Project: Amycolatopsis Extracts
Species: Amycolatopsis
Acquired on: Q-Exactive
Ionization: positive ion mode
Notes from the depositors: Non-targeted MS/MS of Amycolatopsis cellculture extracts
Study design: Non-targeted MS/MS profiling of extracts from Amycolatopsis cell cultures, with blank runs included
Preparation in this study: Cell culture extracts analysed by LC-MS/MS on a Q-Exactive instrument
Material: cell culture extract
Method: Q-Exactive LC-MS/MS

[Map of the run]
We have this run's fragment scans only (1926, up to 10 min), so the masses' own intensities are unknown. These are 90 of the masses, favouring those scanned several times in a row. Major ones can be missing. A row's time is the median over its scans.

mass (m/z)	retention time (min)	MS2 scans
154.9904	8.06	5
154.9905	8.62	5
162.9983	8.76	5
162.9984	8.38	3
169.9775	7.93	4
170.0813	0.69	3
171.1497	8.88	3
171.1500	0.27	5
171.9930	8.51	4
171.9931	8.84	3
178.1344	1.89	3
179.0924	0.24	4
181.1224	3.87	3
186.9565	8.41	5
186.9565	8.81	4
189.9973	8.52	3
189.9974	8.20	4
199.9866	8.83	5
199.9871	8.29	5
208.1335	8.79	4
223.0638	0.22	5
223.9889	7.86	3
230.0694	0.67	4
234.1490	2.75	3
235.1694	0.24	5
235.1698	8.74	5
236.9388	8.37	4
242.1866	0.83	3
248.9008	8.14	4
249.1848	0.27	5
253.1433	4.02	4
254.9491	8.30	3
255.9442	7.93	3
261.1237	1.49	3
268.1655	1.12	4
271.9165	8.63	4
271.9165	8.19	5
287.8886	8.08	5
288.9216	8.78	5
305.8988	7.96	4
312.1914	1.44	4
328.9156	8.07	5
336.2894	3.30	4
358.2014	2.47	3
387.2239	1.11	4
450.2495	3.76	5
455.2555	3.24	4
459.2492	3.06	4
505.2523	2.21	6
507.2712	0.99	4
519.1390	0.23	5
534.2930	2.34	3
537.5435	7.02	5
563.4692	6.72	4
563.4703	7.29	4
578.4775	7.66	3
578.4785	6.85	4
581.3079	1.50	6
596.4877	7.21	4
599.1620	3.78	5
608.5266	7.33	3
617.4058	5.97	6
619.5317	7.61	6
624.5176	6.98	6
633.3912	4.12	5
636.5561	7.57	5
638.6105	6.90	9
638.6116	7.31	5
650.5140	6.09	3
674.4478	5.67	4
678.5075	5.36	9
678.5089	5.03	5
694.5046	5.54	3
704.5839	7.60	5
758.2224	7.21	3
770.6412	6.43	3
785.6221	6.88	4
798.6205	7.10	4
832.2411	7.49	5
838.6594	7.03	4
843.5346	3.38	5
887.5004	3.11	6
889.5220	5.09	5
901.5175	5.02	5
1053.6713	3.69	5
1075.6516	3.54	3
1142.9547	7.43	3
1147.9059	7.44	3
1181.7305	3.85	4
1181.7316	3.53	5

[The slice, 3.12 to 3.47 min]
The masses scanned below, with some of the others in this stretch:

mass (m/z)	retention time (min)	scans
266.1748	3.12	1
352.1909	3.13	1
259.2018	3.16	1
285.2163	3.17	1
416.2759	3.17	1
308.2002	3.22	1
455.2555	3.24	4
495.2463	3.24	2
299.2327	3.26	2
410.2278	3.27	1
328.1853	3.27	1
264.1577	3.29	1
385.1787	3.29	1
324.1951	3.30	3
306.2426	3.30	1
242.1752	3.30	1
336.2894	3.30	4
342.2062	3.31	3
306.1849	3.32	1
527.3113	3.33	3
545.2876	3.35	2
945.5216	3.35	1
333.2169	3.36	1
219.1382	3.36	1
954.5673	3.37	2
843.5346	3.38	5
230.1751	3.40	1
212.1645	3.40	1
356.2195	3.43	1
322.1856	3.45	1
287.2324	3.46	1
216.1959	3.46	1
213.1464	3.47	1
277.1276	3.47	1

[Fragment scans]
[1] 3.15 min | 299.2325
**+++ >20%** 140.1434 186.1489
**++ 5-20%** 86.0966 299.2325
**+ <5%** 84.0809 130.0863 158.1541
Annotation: Ranked ion formulas (unconfirmed): C16H31N2O3+ 0.86. If right, neutral C16H30N2O3, [M+H]+. Under C16H31N2O3+: fragments: 186.1489 C10H20NO2+, 140.1434 C9H18N+, 130.0863 C6H12NO2+, 86.0966 C5H12N+. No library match.

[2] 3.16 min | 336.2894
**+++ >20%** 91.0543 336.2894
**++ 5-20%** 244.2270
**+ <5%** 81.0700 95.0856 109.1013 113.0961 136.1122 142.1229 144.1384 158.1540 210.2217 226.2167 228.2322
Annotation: C21H38NO2+; most likely C21H38NO2 as [M]+. No structure assigned. Class: Benzene and substituted derivatives.
Chance of each structure for C21H38NO2 [M]+:
  C[N+](C)(CCCCCCCCCCC(O)CO)Cc1ccccc1 (in silico), p=18%
  not listed, p=82%
Fragment ions:
  91.0543 C7H7+
  95.0856 C7H11+
  144.1384 C8H18NO+ (loss of C13H20O)
  158.1540 C9H20NO+ (loss of C12H18O)
  210.2217 C14H28N+ (loss of C7H10O2)
  226.2167 C14H28NO+ (loss of C7H10O)
  228.2322 C14H30NO+ (loss of C7H8O)
  244.2270 C14H30NO2+ (loss of C7H8)
  336.2894 C21H38NO2+ (precursor)

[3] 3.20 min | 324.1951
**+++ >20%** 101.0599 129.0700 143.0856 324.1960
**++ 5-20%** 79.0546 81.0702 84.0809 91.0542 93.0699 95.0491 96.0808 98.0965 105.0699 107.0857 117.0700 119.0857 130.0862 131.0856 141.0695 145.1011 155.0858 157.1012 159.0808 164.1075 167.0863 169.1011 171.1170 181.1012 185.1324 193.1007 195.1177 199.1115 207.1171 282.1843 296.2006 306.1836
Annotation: Tentative composition C21H26NO2+.
Fragment ions:
  79.0546 C6H7+
  81.0702 C6H9+
  84.0809 C5H10N+
  91.0542 C7H7+
  93.0699 C7H9+
  95.0491 C6H7O+
  96.0808 C6H10N+
  98.0965 C6H12N+
  101.0599 C5H9O2+
  105.0699 C8H9+
  107.0857 C8H11+
  117.0700 C9H9+
  119.0857 C9H11+
  129.0700 C10H9+ (loss of C11H17NO2)
  130.0862 C6H12NO2+ (loss of C15H14)
  131.0856 C10H11+ (loss of C11H15NO2)
  141.0695 C11H9+ (loss of C10H17NO2)
  143.0856 C11H11+ (loss of C10H15NO2)
  145.1011 C11H13+ (loss of C10H13NO2)
  155.0858 C12H11+ (loss of C9H15NO2)
  157.1012 C12H13+ (loss of C9H13NO2)
  159.0808 C11H11O+ (loss of C10H15NO)
  164.1075 C10H14NO+ (loss of C11H12O)
  167.0863 C13H11+ (loss of C8H15NO2)
  169.1011 C13H13+ (loss of C8H13NO2)
  171.1170 C13H15+ (loss of C8H11NO2)
  181.1012 C14H13+ (loss of C7H13NO2)
  185.1324 C14H17+ (loss of C7H9NO2)
  193.1007 C15H13+ (loss of C6H13NO2)
  195.1177 C15H15+ (loss of C6H11NO2)
  199.1115 C14H15O+ (loss of C7H11NO)
  207.1171 C16H15+ (loss of C5H11NO2)
  282.1843 C19H24NO+ (loss of C2H2O)
  296.2006 C20H26NO+ (loss of CO)
  324.1960 C21H26NO2+ (precursor)

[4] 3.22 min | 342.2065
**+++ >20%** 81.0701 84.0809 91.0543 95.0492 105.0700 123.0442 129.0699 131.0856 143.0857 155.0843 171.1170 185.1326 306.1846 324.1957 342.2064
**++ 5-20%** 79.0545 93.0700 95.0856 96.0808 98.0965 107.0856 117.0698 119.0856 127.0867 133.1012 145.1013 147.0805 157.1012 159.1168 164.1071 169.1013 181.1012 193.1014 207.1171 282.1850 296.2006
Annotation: Composition C21H28NO3+; not identified further.
Fragment ions:
  79.0545 C6H7+
  81.0701 C6H9+
  84.0809 C5H10N+
  91.0543 C7H7+
  93.0700 C7H9+
  95.0492 C6H7O+
  95.0856 C7H11+
  96.0808 C6H10N+
  98.0965 C6H12N+
  105.0700 C8H9+
  107.0856 C8H11+
  117.0698 C9H9+
  119.0856 C9H11+
  123.0442 C7H7O2+
  129.0699 C10H9+
  131.0856 C10H11+
  133.1012 C10H13+
  143.0857 C11H11+ (loss of C10H17NO3)
  145.1013 C11H13+ (loss of C10H15NO3)
  147.0805 C10H11O+ (loss of C11H17NO2)
  157.1012 C12H13+ (loss of C9H15NO3)
  159.1168 C12H15+ (loss of C9H13NO3)
  164.1071 C10H14NO+ (loss of C11H14O2)
  169.1013 C13H13+ (loss of C8H15NO3)
  171.1170 C13H15+ (loss of C8H13NO3)
  181.1012 C14H13+ (loss of C7H15NO3)
  185.1326 C14H17+ (loss of C7H11NO3)
  193.1014 C15H13+ (loss of C6H15NO3)
  207.1171 C16H15+ (loss of C5H13NO3)
  282.1850 C19H24NO+ (loss of C2H4O2)
  296.2006 C20H26NO+ (loss of CH2O2)
  306.1846 C21H24NO+ (loss of 2 H2O)
  324.1957 C21H26NO2+ (loss of H2O)
  342.2064 C21H28NO3+ (precursor)

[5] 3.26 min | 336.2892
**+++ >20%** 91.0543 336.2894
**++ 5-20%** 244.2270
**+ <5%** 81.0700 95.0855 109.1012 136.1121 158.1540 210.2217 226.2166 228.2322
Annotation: C21H38NO2+; most likely C21H38NO2 as [M]+. No structure assigned. Class: Benzene and substituted derivatives.
Chance of each structure for C21H38NO2 [M]+:
  C[N+](C)(CCCCCCCCCCC(O)CO)Cc1ccccc1 (in silico), p=18%
  not listed, p=82%
Fragment ions:
  91.0543 C7H7+
  158.1540 C9H20NO+ (loss of C12H18O)
  226.2166 C14H28NO+ (loss of C7H10O)
  228.2322 C14H30NO+ (loss of C7H8O)
  244.2270 C14H30NO2+ (loss of C7H8)
  336.2894 C21H38NO2+ (precursor)

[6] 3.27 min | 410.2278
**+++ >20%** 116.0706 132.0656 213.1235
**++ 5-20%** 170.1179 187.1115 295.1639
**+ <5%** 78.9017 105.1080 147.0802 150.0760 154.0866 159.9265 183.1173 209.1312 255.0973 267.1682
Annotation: Tentative composition C20H32N3O6+.
Fragment ions:
  116.0706 C5H10NO2+
  132.0656 C5H10NO3+
  170.1179 C9H16NO2+
  187.1115 C13H15O+
  213.1235 C10H17N2O3+ (loss of C10H15NO3)

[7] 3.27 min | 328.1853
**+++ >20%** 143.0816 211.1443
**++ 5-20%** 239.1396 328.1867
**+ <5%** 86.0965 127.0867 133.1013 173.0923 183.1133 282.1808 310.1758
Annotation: Tentative composition C15H26N3O5+.
Fragment ions:
  86.0965 C5H12N+
  143.0816 C6H11N2O2+ (loss of C9H15NO3)
  211.1443 C11H19N2O2+ (loss of C4H7NO3)
  239.1396 C12H19N2O3+ (loss of C3H7NO2)
  328.1867 C15H26N3O5+ (precursor)

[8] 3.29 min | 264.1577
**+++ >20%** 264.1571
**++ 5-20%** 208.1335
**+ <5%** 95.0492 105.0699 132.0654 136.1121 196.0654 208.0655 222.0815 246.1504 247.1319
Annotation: Composition C13H23NNaO3+; not identified further. This ion alone may not settle the call.
Fragment ions:
  208.1335 C12H18NO2+
  264.1571 C13H23NNaO3+ (precursor)

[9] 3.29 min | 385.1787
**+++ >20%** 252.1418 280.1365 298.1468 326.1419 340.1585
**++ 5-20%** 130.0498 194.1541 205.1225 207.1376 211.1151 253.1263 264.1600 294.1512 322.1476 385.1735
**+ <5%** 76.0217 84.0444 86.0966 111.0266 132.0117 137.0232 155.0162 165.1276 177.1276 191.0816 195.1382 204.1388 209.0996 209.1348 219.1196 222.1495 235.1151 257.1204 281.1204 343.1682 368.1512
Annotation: Losses from the precursor: CH3NO to 340.1585. By mass alone: 130.0498 C5H8NO3+. Ranked ion formulas (unconfirmed): C18H29N2O5S+ 0.46. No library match.

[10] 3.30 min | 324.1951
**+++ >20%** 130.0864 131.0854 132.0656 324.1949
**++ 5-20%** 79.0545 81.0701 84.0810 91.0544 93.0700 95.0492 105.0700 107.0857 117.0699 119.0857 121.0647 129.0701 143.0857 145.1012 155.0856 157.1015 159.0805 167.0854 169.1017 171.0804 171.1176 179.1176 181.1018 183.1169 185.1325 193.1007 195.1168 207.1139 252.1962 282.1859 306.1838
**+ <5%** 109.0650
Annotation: Tentative composition C21H26NO2+. May be an in-source fragment.
Fragment ions:
  79.0545 C6H7+
  81.0701 C6H9+
  84.0810 C5H10N+
  91.0544 C7H7+
  93.0700 C7H9+
  95.0492 C6H7O+
  105.0700 C8H9+
  107.0857 C8H11+
  109.0650 C7H9O+
  117.0699 C9H9+
  119.0857 C9H11+
  121.0647 C8H9O+
  129.0701 C10H9+ (loss of C11H17NO2)
  130.0864 C6H12NO2+ (loss of C15H14)
  131.0854 C10H11+ (loss of C11H15NO2)
  143.0857 C11H11+ (loss of C10H15NO2)
  145.1012 C11H13+ (loss of C10H13NO2)
  155.0856 C12H11+ (loss of C9H15NO2)
  157.1015 C12H13+ (loss of C9H13NO2)
  159.0805 C11H11O+ (loss of C10H15NO)
  167.0854 C13H11+ (loss of C8H15NO2)
  169.1017 C13H13+ (loss of C8H13NO2)
  171.0804 C12H11O+ (loss of C9H15NO)
  171.1176 C13H15+ (loss of C8H11NO2)
  181.1018 C14H13+ (loss of C7H13NO2)
  183.1169 C14H15+ (loss of C7H11NO2)
  185.1325 C14H17+ (loss of C7H9NO2)
  193.1007 C15H13+ (loss of C6H13NO2)
  195.1168 C15H15+ (loss of C6H11NO2)
  282.1859 C19H24NO+ (loss of C2H2O)
  324.1949 C21H26NO2+ (precursor)

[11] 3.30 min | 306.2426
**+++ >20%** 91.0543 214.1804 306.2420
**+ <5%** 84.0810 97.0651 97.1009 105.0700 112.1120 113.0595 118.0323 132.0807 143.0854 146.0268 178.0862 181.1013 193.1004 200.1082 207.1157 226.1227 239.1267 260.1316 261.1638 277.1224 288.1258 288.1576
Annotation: C19H32NO2+; most likely C19H32NO2 as [M]+. No structure assigned.
Chance of each structure:
  C[N+](C)(CCCCCCCCCC(=O)O)Cc1ccccc1 as [M]+ (in silico), p=16%
  O=C(O)CCCCCCCCCCCNCc1ccccc1 as [M+H]+ (in silico), p=3%
  not listed, p=81%
Fragment ions:
  91.0543 C7H7+
  113.0595 C6H9O2+ (loss of C13H23N)
  132.0807 C9H10N+ (loss of C10H22O2)
  178.0862 C10H12NO2+ (loss of C9H20)
  214.1804 C12H24NO2+ (loss of C7H8)
  306.2420 C19H32NO2+ (precursor)

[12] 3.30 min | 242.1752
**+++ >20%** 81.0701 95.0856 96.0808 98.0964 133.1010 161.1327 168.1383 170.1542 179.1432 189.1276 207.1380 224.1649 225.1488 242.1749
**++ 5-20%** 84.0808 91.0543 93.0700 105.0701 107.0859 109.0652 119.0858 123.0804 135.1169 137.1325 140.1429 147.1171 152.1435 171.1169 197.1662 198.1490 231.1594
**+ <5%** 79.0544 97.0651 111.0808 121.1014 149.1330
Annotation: Composition C13H24NO3+; not identified further.
Fragment ions:
  79.0544 C6H7+ (loss of C7H17NO3)
  81.0701 C6H9+ (loss of C7H15NO3)
  84.0808 C5H10N+ (loss of C8H14O3)
  91.0543 C7H7+
  93.0700 C7H9+ (loss of C6H15NO3)
  95.0856 C7H11+ (loss of C6H13NO3)
  96.0808 C6H10N+ (loss of C7H14O3)
  97.0651 C6H9O+ (loss of C7H15NO2)
  98.0964 C6H12N+ (loss of C7H12O3)
  105.0701 C8H9+
  107.0859 C8H11+ (loss of C5H13NO3)
  109.0652 C7H9O+ (loss of C6H15NO2)
  119.0858 C9H11+
  121.1014 C9H13+ (loss of C4H11NO3)
  123.0804 C8H11O+ (loss of C5H13NO2)
  133.1010 C10H13+
  135.1169 C10H15+ (loss of C3H9NO3)
  137.1325 C10H17+ (loss of C3H7NO3)
  140.1429 C9H18N+ (loss of C4H6O3)
  147.1171 C11H15+
  152.1435 C10H18N+ (loss of C3H6O3)
  161.1327 C12H17+
  168.1383 C10H18NO+ (loss of C3H6O2)
  170.1542 C10H20NO+ (loss of C3H4O2)
  171.1169 C13H15+
  179.1432 C12H19O+ (loss of CH5NO2)
  189.1276 C13H17O+ (loss of 2 H2O + NH3)
  198.1490 C11H20NO2+ (loss of C2H4O)
  207.1380 C13H19O2+ (loss of H2O + NH3)
  224.1649 C13H22NO2+ (loss of H2O)
  225.1488 C13H21O3+ (loss of NH3)
  242.1749 C13H24NO3+ (precursor)

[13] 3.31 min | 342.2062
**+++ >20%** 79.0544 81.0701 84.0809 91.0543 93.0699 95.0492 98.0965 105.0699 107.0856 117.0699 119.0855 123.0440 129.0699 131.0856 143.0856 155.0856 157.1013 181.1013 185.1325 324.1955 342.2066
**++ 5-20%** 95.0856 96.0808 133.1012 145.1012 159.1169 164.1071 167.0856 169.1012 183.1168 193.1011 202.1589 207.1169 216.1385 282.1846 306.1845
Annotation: Composition C21H28NO3+; not identified further. May be an in-source fragment.
Fragment ions:
  79.0544 C6H7+
  81.0701 C6H9+
  84.0809 C5H10N+
  91.0543 C7H7+
  93.0699 C7H9+
  95.0492 C6H7O+
  95.0856 C7H11+
  96.0808 C6H10N+
  98.0965 C6H12N+
  105.0699 C8H9+
  107.0856 C8H11+
  117.0699 C9H9+
  119.0855 C9H11+
  123.0440 C7H7O2+
  129.0699 C10H9+
  131.0856 C10H11+
  133.1012 C10H13+
  143.0856 C11H11+ (loss of C10H17NO3)
  145.1012 C11H13+ (loss of C10H15NO3)
  155.0856 C12H11+ (loss of C9H17NO3)
  157.1013 C12H13+ (loss of C9H15NO3)
  159.1169 C12H15+ (loss of C9H13NO3)
  164.1071 C10H14NO+ (loss of C11H14O2)
  167.0856 C13H11+ (loss of C8H17NO3)
  169.1012 C13H13+ (loss of C8H15NO3)
  181.1013 C14H13+ (loss of C7H15NO3)
  183.1168 C14H15+ (loss of C7H13NO3)
  185.1325 C14H17+ (loss of C7H11NO3)
  193.1011 C15H13+ (loss of C6H15NO3)
  202.1589 C14H20N+ (loss of C7H8O3)
  207.1169 C16H15+ (loss of C5H13NO3)
  216.1385 C14H18NO+ (loss of C7H10O2)
  282.1846 C19H24NO+ (loss of C2H4O2)
  306.1845 C21H24NO+ (loss of 2 H2O)
  324.1955 C21H26NO2+ (loss of H2O)
  342.2066 C21H28NO3+ (precursor)

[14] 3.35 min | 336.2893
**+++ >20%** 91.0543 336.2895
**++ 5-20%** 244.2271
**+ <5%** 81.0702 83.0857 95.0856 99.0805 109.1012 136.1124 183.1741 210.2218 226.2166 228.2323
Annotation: C21H38NO2+; most likely C21H38NO2 as [M]+. No structure assigned. Class: Benzene and substituted derivatives.
Chance of each structure for C21H38NO2 [M]+:
  C[N+](C)(CCCCCCCCCCC(O)CO)Cc1ccccc1 (in silico), p=18%
  not listed, p=82%
Fragment ions:
  91.0543 C7H7+
  95.0856 C7H11+
  136.1124 C9H14N+
  226.2166 C14H28NO+ (loss of C7H10O)
  228.2323 C14H30NO+ (loss of C7H8O)
  244.2271 C14H30NO2+ (loss of C7H8)
  336.2895 C21H38NO2+ (precursor)

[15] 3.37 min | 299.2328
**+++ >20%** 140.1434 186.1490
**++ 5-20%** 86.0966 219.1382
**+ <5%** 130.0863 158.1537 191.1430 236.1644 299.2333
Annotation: Level 4: C16H30N2O3 | [M+H]+.
Fragment ions:
  86.0966 C5H12N+
  130.0863 C6H12NO2+ (loss of C10H19NO)
  140.1434 C9H18N+ (loss of C7H13NO3)
  186.1490 C10H20NO2+ (loss of C6H11NO)
  299.2333 C16H31N2O3+ (precursor)

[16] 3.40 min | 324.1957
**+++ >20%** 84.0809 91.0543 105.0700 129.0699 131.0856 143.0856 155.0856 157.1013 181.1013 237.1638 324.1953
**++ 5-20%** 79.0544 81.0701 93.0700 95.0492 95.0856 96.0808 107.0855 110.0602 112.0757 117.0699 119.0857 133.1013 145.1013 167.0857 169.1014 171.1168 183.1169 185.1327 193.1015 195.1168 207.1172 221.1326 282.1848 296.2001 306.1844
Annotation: Tentative composition C21H26NO2+. May be an in-source fragment.
Fragment ions:
  79.0544 C6H7+
  81.0701 C6H9+
  84.0809 C5H10N+
  91.0543 C7H7+
  93.0700 C7H9+
  95.0492 C6H7O+
  95.0856 C7H11+
  96.0808 C6H10N+
  105.0700 C8H9+
  107.0855 C8H11+
  110.0602 C6H8NO+
  112.0757 C6H10NO+
  117.0699 C9H9+
  119.0857 C9H11+
  129.0699 C10H9+ (loss of C11H17NO2)
  131.0856 C10H11+ (loss of C11H15NO2)
  133.1013 C10H13+ (loss of C11H13NO2)
  143.0856 C11H11+ (loss of C10H15NO2)
  145.1013 C11H13+ (loss of C10H13NO2)
  155.0856 C12H11+ (loss of C9H15NO2)
  157.1013 C12H13+ (loss of C9H13NO2)
  167.0857 C13H11+ (loss of C8H15NO2)
  169.1014 C13H13+ (loss of C8H13NO2)
  171.1168 C13H15+ (loss of C8H11NO2)
  181.1013 C14H13+ (loss of C7H13NO2)
  183.1169 C14H15+ (loss of C7H11NO2)
  185.1327 C14H17+ (loss of C7H9NO2)
  193.1015 C15H13+ (loss of C6H13NO2)
  195.1168 C15H15+ (loss of C6H11NO2)
  207.1172 C16H15+ (loss of C5H11NO2)
  221.1326 C17H17+ (loss of C4H9NO2)
  237.1638 C18H21+ (loss of C3H5NO2)
  282.1848 C19H24NO+ (loss of C2H2O)
  296.2001 C20H26NO+ (loss of CO)
  306.1844 C21H24NO+ (loss of H2O)
  324.1953 C21H26NO2+ (precursor)

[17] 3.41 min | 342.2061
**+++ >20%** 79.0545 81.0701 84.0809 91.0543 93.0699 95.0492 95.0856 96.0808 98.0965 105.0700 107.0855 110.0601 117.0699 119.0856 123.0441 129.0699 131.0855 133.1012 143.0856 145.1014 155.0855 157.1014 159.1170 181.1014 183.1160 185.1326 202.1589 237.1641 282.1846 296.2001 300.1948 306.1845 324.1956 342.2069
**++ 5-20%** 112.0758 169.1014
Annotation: Composition C21H28NO3+; not identified further. May be an in-source fragment.
Fragment ions:
  79.0545 C6H7+
  81.0701 C6H9+
  84.0809 C5H10N+
  91.0543 C7H7+
  93.0699 C7H9+
  95.0492 C6H7O+
  95.0856 C7H11+
  96.0808 C6H10N+
  98.0965 C6H12N+
  105.0700 C8H9+
  107.0855 C8H11+
  110.0601 C6H8NO+
  112.0758 C6H10NO+
  117.0699 C9H9+
  119.0856 C9H11+
  123.0441 C7H7O2+
  129.0699 C10H9+
  131.0855 C10H11+
  133.1012 C10H13+
  143.0856 C11H11+ (loss of C10H17NO3)
  145.1014 C11H13+ (loss of C10H15NO3)
  155.0855 C12H11+ (loss of C9H17NO3)
  157.1014 C12H13+ (loss of C9H15NO3)
  159.1170 C12H15+ (loss of C9H13NO3)
  169.1014 C13H13+ (loss of C8H15NO3)
  181.1014 C14H13+ (loss of C7H15NO3)
  185.1326 C14H17+ (loss of C7H11NO3)
  202.1589 C14H20N+ (loss of C7H8O3)
  237.1641 C18H21+ (loss of C3H7NO3)
  282.1846 C19H24NO+ (loss of C2H4O2)
  296.2001 C20H26NO+ (loss of CH2O2)
  300.1948 C19H26NO2+ (loss of C2H2O)
  306.1845 C21H24NO+ (loss of 2 H2O)
  324.1956 C21H26NO2+ (loss of H2O)
  342.2069 C21H28NO3+ (precursor)

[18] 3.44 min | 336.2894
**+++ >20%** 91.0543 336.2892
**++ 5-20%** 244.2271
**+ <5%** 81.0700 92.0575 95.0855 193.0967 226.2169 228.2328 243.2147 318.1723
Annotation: C21H38NO2+; most likely C21H38NO2 as [M]+. No structure assigned. Class: Benzene and substituted derivatives.
Chance of each structure for C21H38NO2 [M]+:
  C[N+](C)(CCCCCCCCCCC(O)CO)Cc1ccccc1 (in silico), p=18%
  not listed, p=82%
Fragment ions:
  91.0543 C7H7+
  95.0855 C7H11+
  226.2169 C14H28NO+ (loss of C7H10O)
  228.2328 C14H30NO+ (loss of C7H8O)
  244.2271 C14H30NO2+ (loss of C7H8)
  336.2892 C21H38NO2+ (precursor)

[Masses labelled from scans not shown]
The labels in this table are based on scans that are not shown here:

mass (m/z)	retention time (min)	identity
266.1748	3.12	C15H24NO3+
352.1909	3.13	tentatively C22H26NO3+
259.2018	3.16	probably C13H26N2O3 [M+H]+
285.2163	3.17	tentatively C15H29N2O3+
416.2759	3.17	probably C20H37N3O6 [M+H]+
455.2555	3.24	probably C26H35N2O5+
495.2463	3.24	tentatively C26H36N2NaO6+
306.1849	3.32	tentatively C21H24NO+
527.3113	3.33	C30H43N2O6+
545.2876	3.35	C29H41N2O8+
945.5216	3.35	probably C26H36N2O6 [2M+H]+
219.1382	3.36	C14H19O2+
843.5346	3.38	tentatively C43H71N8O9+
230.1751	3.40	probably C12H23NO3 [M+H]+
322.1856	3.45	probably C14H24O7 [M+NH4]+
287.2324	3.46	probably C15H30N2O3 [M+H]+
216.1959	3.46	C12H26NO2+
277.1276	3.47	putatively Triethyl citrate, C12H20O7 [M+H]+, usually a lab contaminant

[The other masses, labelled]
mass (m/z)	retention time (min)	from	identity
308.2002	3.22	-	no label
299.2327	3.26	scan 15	probably C16H30N2O3 [M+H]+
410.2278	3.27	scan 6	tentatively C20H32N3O6+
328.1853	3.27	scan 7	tentatively C15H26N3O5+
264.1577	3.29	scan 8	probably C13H23NNaO3+
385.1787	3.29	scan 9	no label
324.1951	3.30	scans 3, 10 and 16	tentatively C21H26NO2+
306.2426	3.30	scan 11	probably C19H32NO2 [M]+
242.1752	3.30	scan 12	C13H24NO3+
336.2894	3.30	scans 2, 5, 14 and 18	probably C21H38NO2 [M]+
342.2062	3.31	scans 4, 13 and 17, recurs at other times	C21H28NO3+ (perhaps background, or a peak's tail)
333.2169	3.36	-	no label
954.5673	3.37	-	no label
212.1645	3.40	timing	probably [M+H-H2O]+ of the molecule that gives 230.1751 (C12H23NO3)
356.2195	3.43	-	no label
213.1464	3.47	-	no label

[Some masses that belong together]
- At 3.40 min, 2 masses probably come from one molecule, C12H23NO3: 230.1751 [M+H]+ and 212.1645 [M+H-H2O]+.